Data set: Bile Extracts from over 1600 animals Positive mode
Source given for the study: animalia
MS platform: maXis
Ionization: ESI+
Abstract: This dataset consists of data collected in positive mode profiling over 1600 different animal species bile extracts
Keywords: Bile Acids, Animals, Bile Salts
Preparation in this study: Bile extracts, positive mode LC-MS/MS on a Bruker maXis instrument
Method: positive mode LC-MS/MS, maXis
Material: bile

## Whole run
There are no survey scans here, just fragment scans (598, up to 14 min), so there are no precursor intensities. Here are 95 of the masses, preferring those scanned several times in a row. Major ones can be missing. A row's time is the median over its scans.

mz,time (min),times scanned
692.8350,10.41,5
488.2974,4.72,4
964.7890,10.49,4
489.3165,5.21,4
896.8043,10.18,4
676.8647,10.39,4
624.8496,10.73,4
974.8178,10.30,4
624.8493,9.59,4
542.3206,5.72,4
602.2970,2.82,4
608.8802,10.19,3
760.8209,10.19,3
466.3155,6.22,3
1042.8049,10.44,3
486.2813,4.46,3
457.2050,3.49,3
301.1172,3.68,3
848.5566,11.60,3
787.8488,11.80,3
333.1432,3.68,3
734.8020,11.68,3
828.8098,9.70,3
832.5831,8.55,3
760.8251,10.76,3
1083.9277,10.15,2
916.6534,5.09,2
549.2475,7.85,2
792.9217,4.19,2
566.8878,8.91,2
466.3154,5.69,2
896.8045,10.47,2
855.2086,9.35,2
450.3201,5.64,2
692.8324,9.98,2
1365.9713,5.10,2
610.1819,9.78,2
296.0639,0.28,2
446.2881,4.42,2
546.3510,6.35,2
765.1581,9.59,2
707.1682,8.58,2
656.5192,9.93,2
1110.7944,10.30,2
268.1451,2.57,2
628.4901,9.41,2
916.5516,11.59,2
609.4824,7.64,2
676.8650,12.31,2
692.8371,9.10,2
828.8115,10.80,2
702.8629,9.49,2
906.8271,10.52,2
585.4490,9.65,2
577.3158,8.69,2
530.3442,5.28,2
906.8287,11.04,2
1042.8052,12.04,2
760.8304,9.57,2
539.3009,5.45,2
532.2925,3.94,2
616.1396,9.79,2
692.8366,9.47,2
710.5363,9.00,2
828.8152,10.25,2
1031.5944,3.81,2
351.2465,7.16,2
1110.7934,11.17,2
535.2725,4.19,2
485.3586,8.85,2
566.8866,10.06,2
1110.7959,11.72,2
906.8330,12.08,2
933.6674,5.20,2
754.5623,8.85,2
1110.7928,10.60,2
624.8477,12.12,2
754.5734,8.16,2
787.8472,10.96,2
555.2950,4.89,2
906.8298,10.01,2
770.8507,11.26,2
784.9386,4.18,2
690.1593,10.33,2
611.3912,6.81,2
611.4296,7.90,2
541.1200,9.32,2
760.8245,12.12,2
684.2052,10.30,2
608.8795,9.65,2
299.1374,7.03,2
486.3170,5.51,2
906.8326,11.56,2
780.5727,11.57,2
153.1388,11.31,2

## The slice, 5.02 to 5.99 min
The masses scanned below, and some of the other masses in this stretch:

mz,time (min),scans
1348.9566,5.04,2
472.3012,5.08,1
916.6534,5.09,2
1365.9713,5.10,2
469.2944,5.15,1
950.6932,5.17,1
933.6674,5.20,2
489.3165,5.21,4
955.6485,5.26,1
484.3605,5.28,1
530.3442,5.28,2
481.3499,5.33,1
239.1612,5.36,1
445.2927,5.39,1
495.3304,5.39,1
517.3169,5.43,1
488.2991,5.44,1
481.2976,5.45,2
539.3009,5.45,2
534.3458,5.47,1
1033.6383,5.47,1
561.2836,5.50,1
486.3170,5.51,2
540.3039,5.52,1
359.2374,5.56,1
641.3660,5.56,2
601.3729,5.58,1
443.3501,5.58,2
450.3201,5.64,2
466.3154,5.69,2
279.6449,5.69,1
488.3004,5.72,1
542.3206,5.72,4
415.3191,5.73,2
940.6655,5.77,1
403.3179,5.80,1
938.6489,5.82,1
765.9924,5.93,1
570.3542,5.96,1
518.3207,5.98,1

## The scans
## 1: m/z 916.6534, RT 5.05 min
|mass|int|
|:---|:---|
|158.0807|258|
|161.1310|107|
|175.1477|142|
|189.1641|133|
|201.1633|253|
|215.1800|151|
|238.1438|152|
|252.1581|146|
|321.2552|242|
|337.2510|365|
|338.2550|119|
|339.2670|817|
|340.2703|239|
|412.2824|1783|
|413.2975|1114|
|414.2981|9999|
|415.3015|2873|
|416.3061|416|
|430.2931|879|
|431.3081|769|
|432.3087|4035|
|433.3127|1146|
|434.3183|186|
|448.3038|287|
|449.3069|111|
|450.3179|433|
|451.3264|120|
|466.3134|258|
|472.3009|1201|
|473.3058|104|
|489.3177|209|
Best ion formula, uncertain: C52H90N3O10+. Another ion of the same compound would help confirm this.
Peak assignments: 339.2670 C24H35O+

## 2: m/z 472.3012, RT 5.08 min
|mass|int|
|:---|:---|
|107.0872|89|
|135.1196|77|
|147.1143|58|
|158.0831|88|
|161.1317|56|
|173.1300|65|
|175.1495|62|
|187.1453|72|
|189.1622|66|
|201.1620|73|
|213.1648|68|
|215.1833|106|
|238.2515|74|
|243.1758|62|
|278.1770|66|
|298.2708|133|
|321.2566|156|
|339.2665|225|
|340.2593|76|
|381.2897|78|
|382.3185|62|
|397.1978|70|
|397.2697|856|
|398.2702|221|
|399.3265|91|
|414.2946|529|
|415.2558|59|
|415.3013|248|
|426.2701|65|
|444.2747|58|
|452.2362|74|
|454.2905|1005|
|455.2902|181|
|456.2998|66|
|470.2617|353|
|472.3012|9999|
Tentatively glycodeoxycholic acid, CC(CCC(=O)NCC(=O)O)C1CCC2C3CCC4CC(O)CCC4(C)C3CC(O)C12C (C26H43NO5, [M+Na]+). Likely class: Steroids and steroid derivatives.
Peak assignments: 161.1317 C12H17+; 213.1648 C16H21+; 238.2515 C16H32N+; 243.1758 C17H23O+; 278.1770 C16H24NO3+ (C10H19NaO2 lost); 340.2593 C21H35NNaO+ (C5H8O4 lost); 397.2697 C24H38NaO3+ (C2H5NO2 lost); 414.2946 C24H41NNaO3+ (C2H2O2 lost); 444.2747 C24H39NNaO5+ (C2H4 lost); 454.2905 C26H41NNaO4+ (H2O lost); 472.3012 precursor
Possible structures for C26H43NO5 [M+Na]+ (probability): glycodeoxycholic acid, CC(CCC(=O)NCC(=O)O)C1CCC2C3CCC4CC(O)CCC4(C)C3CC(O)C12C 0.60; CC(CCC(=O)NCC(=O)O)C1CCC2C3C(O)CC4CCCCC4(C)C3CC(O)C12C (in silico) 0.03; not listed 0.37

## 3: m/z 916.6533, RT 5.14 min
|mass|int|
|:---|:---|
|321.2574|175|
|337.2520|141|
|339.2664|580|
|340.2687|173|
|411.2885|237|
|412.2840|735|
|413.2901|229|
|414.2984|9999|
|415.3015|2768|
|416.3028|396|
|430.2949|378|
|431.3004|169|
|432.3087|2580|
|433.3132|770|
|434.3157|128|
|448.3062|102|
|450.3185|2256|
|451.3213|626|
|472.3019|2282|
Best ion formula, uncertain: C52H90N3O10+. Another ion of the same compound would help confirm this.
Peak assignments: 412.2840 C26H38NO3+

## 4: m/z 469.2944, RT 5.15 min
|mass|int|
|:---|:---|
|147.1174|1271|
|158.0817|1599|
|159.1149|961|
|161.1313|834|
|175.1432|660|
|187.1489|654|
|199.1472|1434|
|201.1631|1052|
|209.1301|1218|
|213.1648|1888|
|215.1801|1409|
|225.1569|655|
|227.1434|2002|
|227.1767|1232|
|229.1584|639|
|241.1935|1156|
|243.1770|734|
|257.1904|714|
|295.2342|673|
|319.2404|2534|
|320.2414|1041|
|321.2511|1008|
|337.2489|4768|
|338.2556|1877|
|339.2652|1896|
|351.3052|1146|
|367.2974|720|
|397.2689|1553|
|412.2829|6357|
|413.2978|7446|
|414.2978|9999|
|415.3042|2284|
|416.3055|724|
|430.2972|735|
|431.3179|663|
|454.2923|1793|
Best ion formula, uncertain: C27H42NaO5+. Another ion of the same compound would help confirm this. Much of the strong signal is not assigned to this ion.

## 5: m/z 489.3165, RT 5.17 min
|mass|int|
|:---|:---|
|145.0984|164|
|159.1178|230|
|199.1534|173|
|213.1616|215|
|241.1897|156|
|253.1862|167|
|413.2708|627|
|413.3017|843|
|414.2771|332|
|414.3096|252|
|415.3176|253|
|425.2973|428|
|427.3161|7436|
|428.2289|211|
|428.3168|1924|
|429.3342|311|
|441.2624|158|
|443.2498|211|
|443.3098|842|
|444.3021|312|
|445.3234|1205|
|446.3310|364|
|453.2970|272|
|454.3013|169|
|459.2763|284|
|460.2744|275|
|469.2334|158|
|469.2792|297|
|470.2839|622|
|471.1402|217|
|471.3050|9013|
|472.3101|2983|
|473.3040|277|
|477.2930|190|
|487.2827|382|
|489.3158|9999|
Ion C27H46NaO6+, likely [M+Na]+ of C27H46O6; structure open.
Peak assignments: 427.3161 C26H44NaO3+ (CH2O3 lost); 443.3098 C26H44NaO4+ (CH2O2 lost); 471.3050 C27H44NaO5+ (H2O lost); 489.3158 precursor
Possible structures for C27H46O6 [M+Na]+ (probability): CC(CCC(O)C(C)C(=O)O)C1CCC2C3C(O)CC4CC(O)CCC4(C)C3CC(O)C12C 0.07; CC(CCCC(C)(O)C(=O)O)C1CCC2C3C(O)CC4CC(O)CCC4(C)C3CC(O)C12C 0.05; not listed 0.88

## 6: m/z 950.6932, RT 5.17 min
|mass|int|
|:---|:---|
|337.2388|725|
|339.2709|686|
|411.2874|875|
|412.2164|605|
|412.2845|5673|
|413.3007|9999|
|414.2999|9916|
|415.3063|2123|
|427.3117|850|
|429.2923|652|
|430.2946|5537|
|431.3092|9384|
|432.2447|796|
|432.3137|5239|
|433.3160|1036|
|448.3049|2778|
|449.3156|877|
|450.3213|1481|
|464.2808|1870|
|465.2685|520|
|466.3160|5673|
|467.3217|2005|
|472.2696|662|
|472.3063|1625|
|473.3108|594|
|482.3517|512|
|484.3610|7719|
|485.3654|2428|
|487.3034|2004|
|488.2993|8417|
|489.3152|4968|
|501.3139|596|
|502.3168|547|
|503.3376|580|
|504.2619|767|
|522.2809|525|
Comes out with scan 5, and together they fit one molecule, C27H46O6, as [M+Na]+ there and [2M+NH4]+ here. That would make the ion C54H96NO12+.
Peak assignments: 337.2388 C20H33O4+; 411.2874 C27H39O3+; 412.2164 C17H34NO10+; 412.2845 C26H38NO3+; 414.2999 C26H40NO3+; 430.2946 C26H40NO4+; 432.2447 C17H38NO11+; 432.3137 C26H42NO4+; 448.3049 C26H42NO5+; 450.3213 C26H44NO5+; 464.2808 C29H38NO4+; 465.2685 C22H41O10+; 466.3160 C26H44NO6+; 472.2696 C27H38NO6+; 472.3063 C28H42NO5+; 487.3034 C29H43O6+; 488.2993 C28H42NO6+; 489.3152 C36H41O+; 501.3139 C37H41O+; 502.3168 C29H44NO6+; 503.3376 C30H47O6+; 504.2619 C27H38NO8+

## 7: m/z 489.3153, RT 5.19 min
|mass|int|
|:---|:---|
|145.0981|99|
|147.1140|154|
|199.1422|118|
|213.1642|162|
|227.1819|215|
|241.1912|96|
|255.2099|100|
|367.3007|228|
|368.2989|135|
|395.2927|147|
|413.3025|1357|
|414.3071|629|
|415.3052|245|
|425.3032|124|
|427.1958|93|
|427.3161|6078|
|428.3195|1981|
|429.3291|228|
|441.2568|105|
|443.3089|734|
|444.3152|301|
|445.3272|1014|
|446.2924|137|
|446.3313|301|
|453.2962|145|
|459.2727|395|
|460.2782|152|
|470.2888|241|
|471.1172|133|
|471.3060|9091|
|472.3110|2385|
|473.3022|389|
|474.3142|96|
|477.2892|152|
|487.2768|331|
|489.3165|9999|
Ion C27H46NaO6+, likely [M+Na]+ of C27H46O6; structure open.
Peak assignments: 427.3161 C26H44NaO3+ (CH2O3 lost); 445.3272 C26H46NaO4+ (CO2 lost); 459.2727 C25H40NaO6+ (C2H6 lost); 471.3060 C27H44NaO5+ (H2O lost); 489.3165 precursor
Possible structures for C27H46O6 [M+Na]+ (probability): CC(CCC(O)C(C)C(=O)O)C1CCC2C3C(O)CC4CC(O)CCC4(C)C3CC(O)C12C 0.07; CC(CCCC(C)(O)C(=O)O)C1CCC2C3C(O)CC4CC(O)CCC4(C)C3CC(O)C12C 0.05; not listed 0.88

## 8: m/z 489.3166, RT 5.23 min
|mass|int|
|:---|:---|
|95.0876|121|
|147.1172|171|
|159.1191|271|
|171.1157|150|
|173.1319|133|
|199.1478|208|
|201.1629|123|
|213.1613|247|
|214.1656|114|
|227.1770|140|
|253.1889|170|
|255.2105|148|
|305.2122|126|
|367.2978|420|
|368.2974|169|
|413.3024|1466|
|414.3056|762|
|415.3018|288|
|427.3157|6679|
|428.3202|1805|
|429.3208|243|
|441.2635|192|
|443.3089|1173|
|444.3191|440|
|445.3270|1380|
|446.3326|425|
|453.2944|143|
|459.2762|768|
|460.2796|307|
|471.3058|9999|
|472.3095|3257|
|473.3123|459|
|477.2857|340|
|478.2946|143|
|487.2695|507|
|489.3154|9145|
Ion C27H46NaO6+, likely [M+Na]+ of C27H46O6; structure open. Likely class: Steroids and steroid derivatives.
Peak assignments: 427.3157 C26H44NaO3+ (CH2O3 lost); 445.3270 C26H46NaO4+ (CO2 lost); 471.3058 C27H44NaO5+ (H2O lost); 489.3154 precursor
Possible structures for C27H46O6 [M+Na]+ (probability): CC(CCC(O)C(C)C(=O)O)C1CCC2C3C(O)CC4CC(O)CCC4(C)C3CC(O)C12C 0.07; CC(CCCC(C)(O)C(=O)O)C1CCC2C3C(O)CC4CC(O)CCC4(C)C3CC(O)C12C 0.05; not listed 0.88

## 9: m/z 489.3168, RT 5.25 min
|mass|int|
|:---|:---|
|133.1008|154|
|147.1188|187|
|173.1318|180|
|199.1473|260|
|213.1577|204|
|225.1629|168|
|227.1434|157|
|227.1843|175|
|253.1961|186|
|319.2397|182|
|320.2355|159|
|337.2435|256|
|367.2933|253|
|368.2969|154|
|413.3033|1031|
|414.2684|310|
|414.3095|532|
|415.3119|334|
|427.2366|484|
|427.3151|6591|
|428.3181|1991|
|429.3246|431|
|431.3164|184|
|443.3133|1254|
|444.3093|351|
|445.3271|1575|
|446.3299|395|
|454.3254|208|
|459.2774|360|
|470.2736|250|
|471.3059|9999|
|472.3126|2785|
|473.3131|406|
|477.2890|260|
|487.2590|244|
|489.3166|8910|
Ion C27H46NaO6+, likely [M+Na]+ of C27H46O6; structure open. Likely class: Steroids and steroid derivatives.
Peak assignments: 427.3151 C26H44NaO3+ (CH2O3 lost); 443.3133 C26H44NaO4+ (CH2O2 lost); 445.3271 C26H46NaO4+ (CO2 lost); 471.3059 C27H44NaO5+ (H2O lost); 489.3166 precursor
Possible structures for C27H46O6 [M+Na]+ (probability): CC(CCC(O)C(C)C(=O)O)C1CCC2C3C(O)CC4CC(O)CCC4(C)C3CC(O)C12C 0.07; CC(CCCC(C)(O)C(=O)O)C1CCC2C3C(O)CC4CC(O)CCC4(C)C3CC(O)C12C 0.05; not listed 0.88

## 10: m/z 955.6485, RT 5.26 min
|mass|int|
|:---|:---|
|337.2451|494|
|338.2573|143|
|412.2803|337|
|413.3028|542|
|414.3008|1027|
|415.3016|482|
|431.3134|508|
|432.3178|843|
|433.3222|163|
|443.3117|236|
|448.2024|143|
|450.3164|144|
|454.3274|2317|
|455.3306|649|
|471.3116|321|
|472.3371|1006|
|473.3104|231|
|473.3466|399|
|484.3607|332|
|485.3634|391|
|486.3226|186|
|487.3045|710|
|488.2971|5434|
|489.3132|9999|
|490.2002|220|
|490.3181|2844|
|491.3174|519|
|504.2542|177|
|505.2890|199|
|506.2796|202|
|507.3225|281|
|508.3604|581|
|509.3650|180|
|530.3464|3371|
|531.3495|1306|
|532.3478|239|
Elutes with scan 5, and the two masses fit one molecule, C27H46O6, as [M+Na]+ there and [2M+Na]+ here. That would make the ion C54H92NaO12+.
Possible structures for C27H46O6 [2M+Na]+ (probability): CC(CCC(O)C(C)C(=O)O)C1CCC2C3C(O)CC4CC(O)CCC4(C)C3CC(O)C12C 0.11; CC(CCC(O)C(C)C1C(O)CC2C3C(O)CC4CC(O)CCC4(C)C3CCC21C)C(=O)O 0.07; CC(CCC(O)C(C)C(=O)O)C1C(O)CC2C3C(O)CC4CC(O)CCC4(C)C3CCC21C 0.06; CC(CCC(O)C(C)C(=O)O)C1CCC2C3CC(O)C4CC(O)CCC4(C)C3CC(O)C12C 0.04; CC(CCC(O)C(C)C1CCC2C3C(O)CC4CC(O)CCC4(C)C3CC(O)C12C)C(=O)O 0.04; not listed 0.68

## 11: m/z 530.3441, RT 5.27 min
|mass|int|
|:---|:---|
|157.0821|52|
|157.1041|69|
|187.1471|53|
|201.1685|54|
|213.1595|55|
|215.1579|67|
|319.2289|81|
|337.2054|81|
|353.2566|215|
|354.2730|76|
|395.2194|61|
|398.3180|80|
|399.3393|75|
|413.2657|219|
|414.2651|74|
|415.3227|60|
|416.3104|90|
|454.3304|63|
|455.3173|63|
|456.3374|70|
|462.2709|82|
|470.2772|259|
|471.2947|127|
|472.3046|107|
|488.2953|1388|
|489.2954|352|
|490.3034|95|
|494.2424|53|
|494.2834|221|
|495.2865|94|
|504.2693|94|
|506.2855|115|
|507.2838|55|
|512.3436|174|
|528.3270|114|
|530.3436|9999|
Best ion formula, uncertain: C29H49NNaO6+. Likely class: Steroids and steroid derivatives.
Peak assignments: 319.2289 C20H31O3+; 415.3227 C27H43O3+ (C2H6NNaO3 lost); 416.3104 C24H43NNaO3+ (C5H6O3 lost); 455.3173 C29H43O4+; 488.2953 C26H43NNaO6+ (C3H6 lost); 530.3436 precursor

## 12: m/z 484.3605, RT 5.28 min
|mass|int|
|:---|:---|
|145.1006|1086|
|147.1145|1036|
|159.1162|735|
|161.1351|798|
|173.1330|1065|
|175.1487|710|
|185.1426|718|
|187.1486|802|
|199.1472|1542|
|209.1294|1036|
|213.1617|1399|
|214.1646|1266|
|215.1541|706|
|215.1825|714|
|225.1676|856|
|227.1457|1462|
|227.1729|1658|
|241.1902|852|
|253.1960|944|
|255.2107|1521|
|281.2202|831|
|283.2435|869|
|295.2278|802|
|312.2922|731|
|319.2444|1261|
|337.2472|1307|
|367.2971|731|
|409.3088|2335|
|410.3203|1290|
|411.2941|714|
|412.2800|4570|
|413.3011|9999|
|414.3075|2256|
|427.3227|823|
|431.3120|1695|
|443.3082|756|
Appears at about the same time as scan 5, and the two masses fit one molecule, C27H46O6, as [M+Na]+ there and [M+NH4]+ here. The ion is then C27H50NO6+.
Peak assignments: 145.1006 C11H13+; 159.1162 C12H15+; 173.1330 C13H17+; 175.1487 C13H19+; 187.1486 C14H19+; 199.1472 C15H19+; 253.1960 C19H25+; 255.2107 C19H27+; 295.2278 C18H31O3+ (C9H19NO3 lost); 367.2971 C26H39O+; 413.3011 C27H41O3+; 431.3120 C27H43O4+ (2 H2O + NH3 lost)
Possible structures for C27H46O6 [M+NH4]+ (probability): COCCOC(=O)CCC(C)C1CCC2C3C(O)CC4CC(O)CCC4(C)C3CC(O)C12C 0.23; CC(CCC(O)C(C)C(=O)O)C1CCC2C3C(O)CC4CC(O)CCC4(C)C3CC(O)C12C 0.12; CC(CC(O)CC(C)C1CCC2C3C(O)CC4CC(O)CCC4(C)C3CC(O)C12C)C(=O)O 0.05; not listed 0.60

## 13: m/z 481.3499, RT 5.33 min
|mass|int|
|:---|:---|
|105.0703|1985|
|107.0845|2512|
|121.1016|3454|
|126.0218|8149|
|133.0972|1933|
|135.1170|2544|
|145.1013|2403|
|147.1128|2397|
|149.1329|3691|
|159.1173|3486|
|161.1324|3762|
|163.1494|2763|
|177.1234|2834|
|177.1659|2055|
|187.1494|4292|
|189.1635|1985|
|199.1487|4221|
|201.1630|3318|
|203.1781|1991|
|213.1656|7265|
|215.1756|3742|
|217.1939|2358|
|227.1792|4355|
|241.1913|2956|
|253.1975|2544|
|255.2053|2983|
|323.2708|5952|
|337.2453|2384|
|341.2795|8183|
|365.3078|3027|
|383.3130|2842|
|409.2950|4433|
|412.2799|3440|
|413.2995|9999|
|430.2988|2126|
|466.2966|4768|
The ion is C28H49O6+. Another ion of the same compound would help confirm this.

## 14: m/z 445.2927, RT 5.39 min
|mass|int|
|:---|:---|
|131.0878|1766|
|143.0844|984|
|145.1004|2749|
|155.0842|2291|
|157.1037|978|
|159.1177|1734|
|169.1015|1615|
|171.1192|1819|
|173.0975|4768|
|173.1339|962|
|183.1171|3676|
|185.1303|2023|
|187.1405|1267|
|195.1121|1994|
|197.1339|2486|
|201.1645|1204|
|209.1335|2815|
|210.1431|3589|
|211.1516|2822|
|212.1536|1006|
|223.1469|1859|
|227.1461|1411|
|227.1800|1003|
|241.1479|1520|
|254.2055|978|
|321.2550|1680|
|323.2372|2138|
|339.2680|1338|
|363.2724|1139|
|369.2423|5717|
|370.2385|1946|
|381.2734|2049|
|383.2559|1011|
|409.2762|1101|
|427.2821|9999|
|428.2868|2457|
Best ion formula, uncertain: C27H41O5+. This scan alone may not settle the call.
Peak assignments: 143.0844 C11H11+; 145.1004 C11H13+; 155.0842 C12H11+; 159.1177 C12H15+; 169.1015 C13H13+; 183.1171 C14H15+; 197.1339 C15H17+; 201.1645 C15H21+; 209.1335 C16H17+; 223.1469 C17H19+; 227.1800 C17H23+; 321.2550 C24H33+ (C3H8O5 lost); 323.2372 C23H31O+ (C4H10O4 lost); 339.2680 C24H35O+ (C3H6O4 lost); 369.2423 C24H33O3+ (C3H8O2 lost); 383.2559 C25H35O3+ (C2H6O2 lost); 409.2762 C27H37O3+ (2 H2O lost); 427.2821 C27H39O4+ (H2O lost)

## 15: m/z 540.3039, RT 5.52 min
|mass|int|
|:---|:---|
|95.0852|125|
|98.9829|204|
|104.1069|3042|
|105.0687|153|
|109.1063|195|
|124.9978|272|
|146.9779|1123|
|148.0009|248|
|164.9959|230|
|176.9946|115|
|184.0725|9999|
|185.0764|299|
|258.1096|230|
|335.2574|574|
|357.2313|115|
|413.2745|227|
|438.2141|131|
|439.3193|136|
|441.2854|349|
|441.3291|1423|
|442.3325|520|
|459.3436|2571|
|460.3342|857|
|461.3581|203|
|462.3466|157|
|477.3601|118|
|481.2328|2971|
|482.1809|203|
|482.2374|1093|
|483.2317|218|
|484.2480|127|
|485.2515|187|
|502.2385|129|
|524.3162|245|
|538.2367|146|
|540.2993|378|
The ion is C26H48NNaO7P+.
Peak assignments: 104.1069 C5H14NO+; 481.2328 C23H39NaO7P+ (C3H9N lost); 540.2993 precursor

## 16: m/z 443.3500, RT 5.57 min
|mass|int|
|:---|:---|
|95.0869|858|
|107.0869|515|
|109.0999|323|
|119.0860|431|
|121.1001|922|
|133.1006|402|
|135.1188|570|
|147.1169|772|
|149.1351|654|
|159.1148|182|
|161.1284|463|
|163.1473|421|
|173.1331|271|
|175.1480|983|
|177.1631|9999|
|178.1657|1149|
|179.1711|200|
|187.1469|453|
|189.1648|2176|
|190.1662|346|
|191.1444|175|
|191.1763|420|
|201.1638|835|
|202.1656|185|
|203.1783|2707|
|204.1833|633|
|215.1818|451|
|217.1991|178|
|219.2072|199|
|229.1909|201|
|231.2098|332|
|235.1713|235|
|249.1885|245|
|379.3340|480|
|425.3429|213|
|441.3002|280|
Ion C29H47O3+, likely [M+H]+ of C29H46O3; structure open. Likely class: Prenol lipids.
Peak assignments: 119.0860 C9H11+; 121.1001 C9H13+; 133.1006 C10H13+; 147.1169 C11H15+; 163.1473 C12H19+; 175.1480 C13H19+; 177.1631 C13H21+; 187.1469 C14H19+; 189.1648 C14H21+; 201.1638 C15H21+; 203.1783 C15H23+; 379.3340 C28H43+ (CH2O2 + H2O lost)

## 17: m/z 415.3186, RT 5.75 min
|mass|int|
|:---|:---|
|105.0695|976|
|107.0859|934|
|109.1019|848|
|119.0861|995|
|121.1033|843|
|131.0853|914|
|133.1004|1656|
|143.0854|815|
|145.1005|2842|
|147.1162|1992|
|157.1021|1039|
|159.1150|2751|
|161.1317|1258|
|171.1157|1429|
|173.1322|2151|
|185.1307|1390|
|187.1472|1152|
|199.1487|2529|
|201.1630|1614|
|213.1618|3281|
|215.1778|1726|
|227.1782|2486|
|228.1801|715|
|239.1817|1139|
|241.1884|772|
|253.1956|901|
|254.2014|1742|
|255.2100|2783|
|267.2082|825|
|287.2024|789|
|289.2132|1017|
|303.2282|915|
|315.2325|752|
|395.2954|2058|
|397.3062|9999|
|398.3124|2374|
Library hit: trihydroxycholestanoic acid; C27H46O5; [M+H-2H2O]+; OC1CC2C(C(O)CC3CC(O)CCC32C)C2CCC(C(C)CCCC(C)C(=O)O)C12C.
Peak assignments: 105.0695 C8H9+; 107.0859 C8H11+; 109.1019 C8H13+; 119.0861 C9H11+; 131.0853 C10H11+; 133.1004 C10H13+; 143.0854 C11H11+; 145.1005 C11H13+; 147.1162 C11H15+; 157.1021 C12H13+; 161.1317 C12H17+; 171.1157 C13H15+; 173.1322 C13H17+; 185.1307 C14H17+; 187.1472 C14H19+; 199.1487 C15H19+; 201.1630 C15H21+; 213.1618 C16H21+; 215.1778 C16H23+; 227.1782 C17H23+ (C10H20O3 lost); 253.1956 C19H25+ (C8H18O3 lost); 255.2100 C19H27+ (C8H16O3 lost); 287.2024 C19H27O2+ (C8H16O lost); 315.2325 C21H31O2+ (C6H12O lost)

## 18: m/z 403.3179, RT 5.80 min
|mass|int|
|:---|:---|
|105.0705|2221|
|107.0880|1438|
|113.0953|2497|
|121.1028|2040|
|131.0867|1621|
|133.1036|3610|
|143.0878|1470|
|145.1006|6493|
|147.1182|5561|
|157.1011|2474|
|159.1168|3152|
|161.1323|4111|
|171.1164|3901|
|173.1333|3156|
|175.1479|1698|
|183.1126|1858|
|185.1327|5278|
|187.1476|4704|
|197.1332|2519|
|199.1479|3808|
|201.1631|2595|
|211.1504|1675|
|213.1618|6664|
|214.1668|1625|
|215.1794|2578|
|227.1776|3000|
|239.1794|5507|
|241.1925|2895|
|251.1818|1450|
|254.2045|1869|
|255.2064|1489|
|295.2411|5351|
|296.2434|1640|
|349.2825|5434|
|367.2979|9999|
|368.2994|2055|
The ion is C26H43O3+. Likely class: Steroids and steroid derivatives.
Peak assignments: 105.0705 C8H9+; 113.0953 C7H13O+; 131.0867 C10H11+; 145.1006 C11H13+; 157.1011 C12H13+; 159.1168 C12H15+; 161.1323 C12H17+; 171.1164 C13H15+; 173.1333 C13H17+; 175.1479 C13H19+; 185.1327 C14H17+; 187.1476 C14H19+; 197.1332 C15H17+; 199.1479 C15H19+; 201.1631 C15H21+; 213.1618 C16H21+ (C10H22O3 lost); 215.1794 C16H23+ (C10H20O3 lost); 227.1776 C17H23+ (C9H20O3 lost); 367.2979 C26H39O+ (2 H2O lost)

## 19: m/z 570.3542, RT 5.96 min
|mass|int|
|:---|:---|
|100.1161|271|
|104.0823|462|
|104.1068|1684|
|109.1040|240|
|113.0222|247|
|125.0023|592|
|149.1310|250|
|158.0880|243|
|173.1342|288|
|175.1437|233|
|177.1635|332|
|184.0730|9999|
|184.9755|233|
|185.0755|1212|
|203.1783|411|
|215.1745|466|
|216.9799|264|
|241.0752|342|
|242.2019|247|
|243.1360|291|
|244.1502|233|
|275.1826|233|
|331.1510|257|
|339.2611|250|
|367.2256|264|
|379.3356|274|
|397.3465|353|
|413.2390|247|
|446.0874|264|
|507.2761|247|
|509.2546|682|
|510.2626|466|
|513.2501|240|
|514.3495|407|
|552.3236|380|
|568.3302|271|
Lipid: LPC 22:5 (C30H52NO7P, [M+H]+). The chain is known only by its carbons and double bonds.
Peak assignments: 104.1068 C5H14NO+; 184.0730 C5H15NO4P+; 203.1783 C15H23+

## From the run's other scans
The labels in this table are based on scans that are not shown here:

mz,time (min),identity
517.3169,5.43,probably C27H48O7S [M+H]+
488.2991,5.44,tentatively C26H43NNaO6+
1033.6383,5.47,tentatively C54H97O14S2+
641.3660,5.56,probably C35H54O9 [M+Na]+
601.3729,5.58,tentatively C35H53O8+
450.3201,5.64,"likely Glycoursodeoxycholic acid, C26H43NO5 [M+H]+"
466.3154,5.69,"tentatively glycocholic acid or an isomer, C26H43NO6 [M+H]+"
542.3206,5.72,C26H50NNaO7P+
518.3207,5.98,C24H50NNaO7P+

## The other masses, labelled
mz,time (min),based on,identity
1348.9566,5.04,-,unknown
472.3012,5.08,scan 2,"tentatively glycodeoxycholic acid, C26H43NO5 [M+Na]+"
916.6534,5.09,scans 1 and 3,tentatively C52H90N3O10+
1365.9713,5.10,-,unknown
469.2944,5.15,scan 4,tentatively C27H42NaO5+ (the spectrum may be mixed)
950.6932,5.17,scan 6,probably C27H46O6 [2M+NH4]+
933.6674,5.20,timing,probably [2M+H]+ of the molecule that gives 484.3605 (C27H46O6)
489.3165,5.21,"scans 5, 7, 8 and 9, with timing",probably [M+Na]+ of the molecule that gives 484.3605 (C27H46O6)
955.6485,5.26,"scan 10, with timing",probably [2M+Na]+ of the molecule that gives 484.3605 (C27H46O6)
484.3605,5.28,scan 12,probably C27H46O6 [M+NH4]+
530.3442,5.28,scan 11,tentatively C29H49NNaO6+
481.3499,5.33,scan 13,probably C28H49O6+
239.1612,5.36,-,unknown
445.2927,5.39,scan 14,tentatively C27H41O5+
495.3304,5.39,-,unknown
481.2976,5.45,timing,probably [M+H-2H2O]+ of the molecule that gives 517.3169 (C27H48O7S)
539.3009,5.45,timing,probably [M+Na]+ of the molecule that gives 517.3169 (C27H48O7S)
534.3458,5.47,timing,probably [M+NH4]+ of the molecule that gives 517.3169 (C27H48O7S)
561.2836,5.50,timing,probably [M+2Na-H]+ of the molecule that gives 517.3169 (C27H48O7S)
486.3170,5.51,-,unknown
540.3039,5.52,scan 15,C26H48NNaO7P+
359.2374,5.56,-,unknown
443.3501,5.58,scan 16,probably C29H46O3 [M+H]+
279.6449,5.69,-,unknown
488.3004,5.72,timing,probably [M+Na]+ of the molecule that gives 466.3154 (tentatively glycocholic acid or an isomer)
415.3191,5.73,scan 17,"putatively trihydroxycholestanoic acid, C27H46O5 [M+H-2H2O]+"
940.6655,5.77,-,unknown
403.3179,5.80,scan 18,C26H43O3+
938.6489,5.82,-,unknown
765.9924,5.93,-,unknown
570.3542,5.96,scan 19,"LPC 22:5, C30H52NO7P [M+H]+"

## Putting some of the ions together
- At 5.28 min, 4 masses probably come from one molecule, C27H46O6: 484.3605 [M+NH4]+, 489.3165 [M+Na]+, 933.6674 [2M+H]+ and 955.6485 [2M+Na]+.
- At 5.43 min, 5 masses probably come from one molecule, C27H48O7S: 517.3169 [M+H]+, 539.3009 [M+Na]+, 534.3458 [M+NH4]+, 481.2976 [M+H-2H2O]+ and 561.2836 [M+2Na-H]+.
- At 5.69 min, 2 masses probably come from one molecule, tentatively glycocholic acid or an isomer (C26H43NO6): 466.3154 [M+H]+ and 488.3004 [M+Na]+.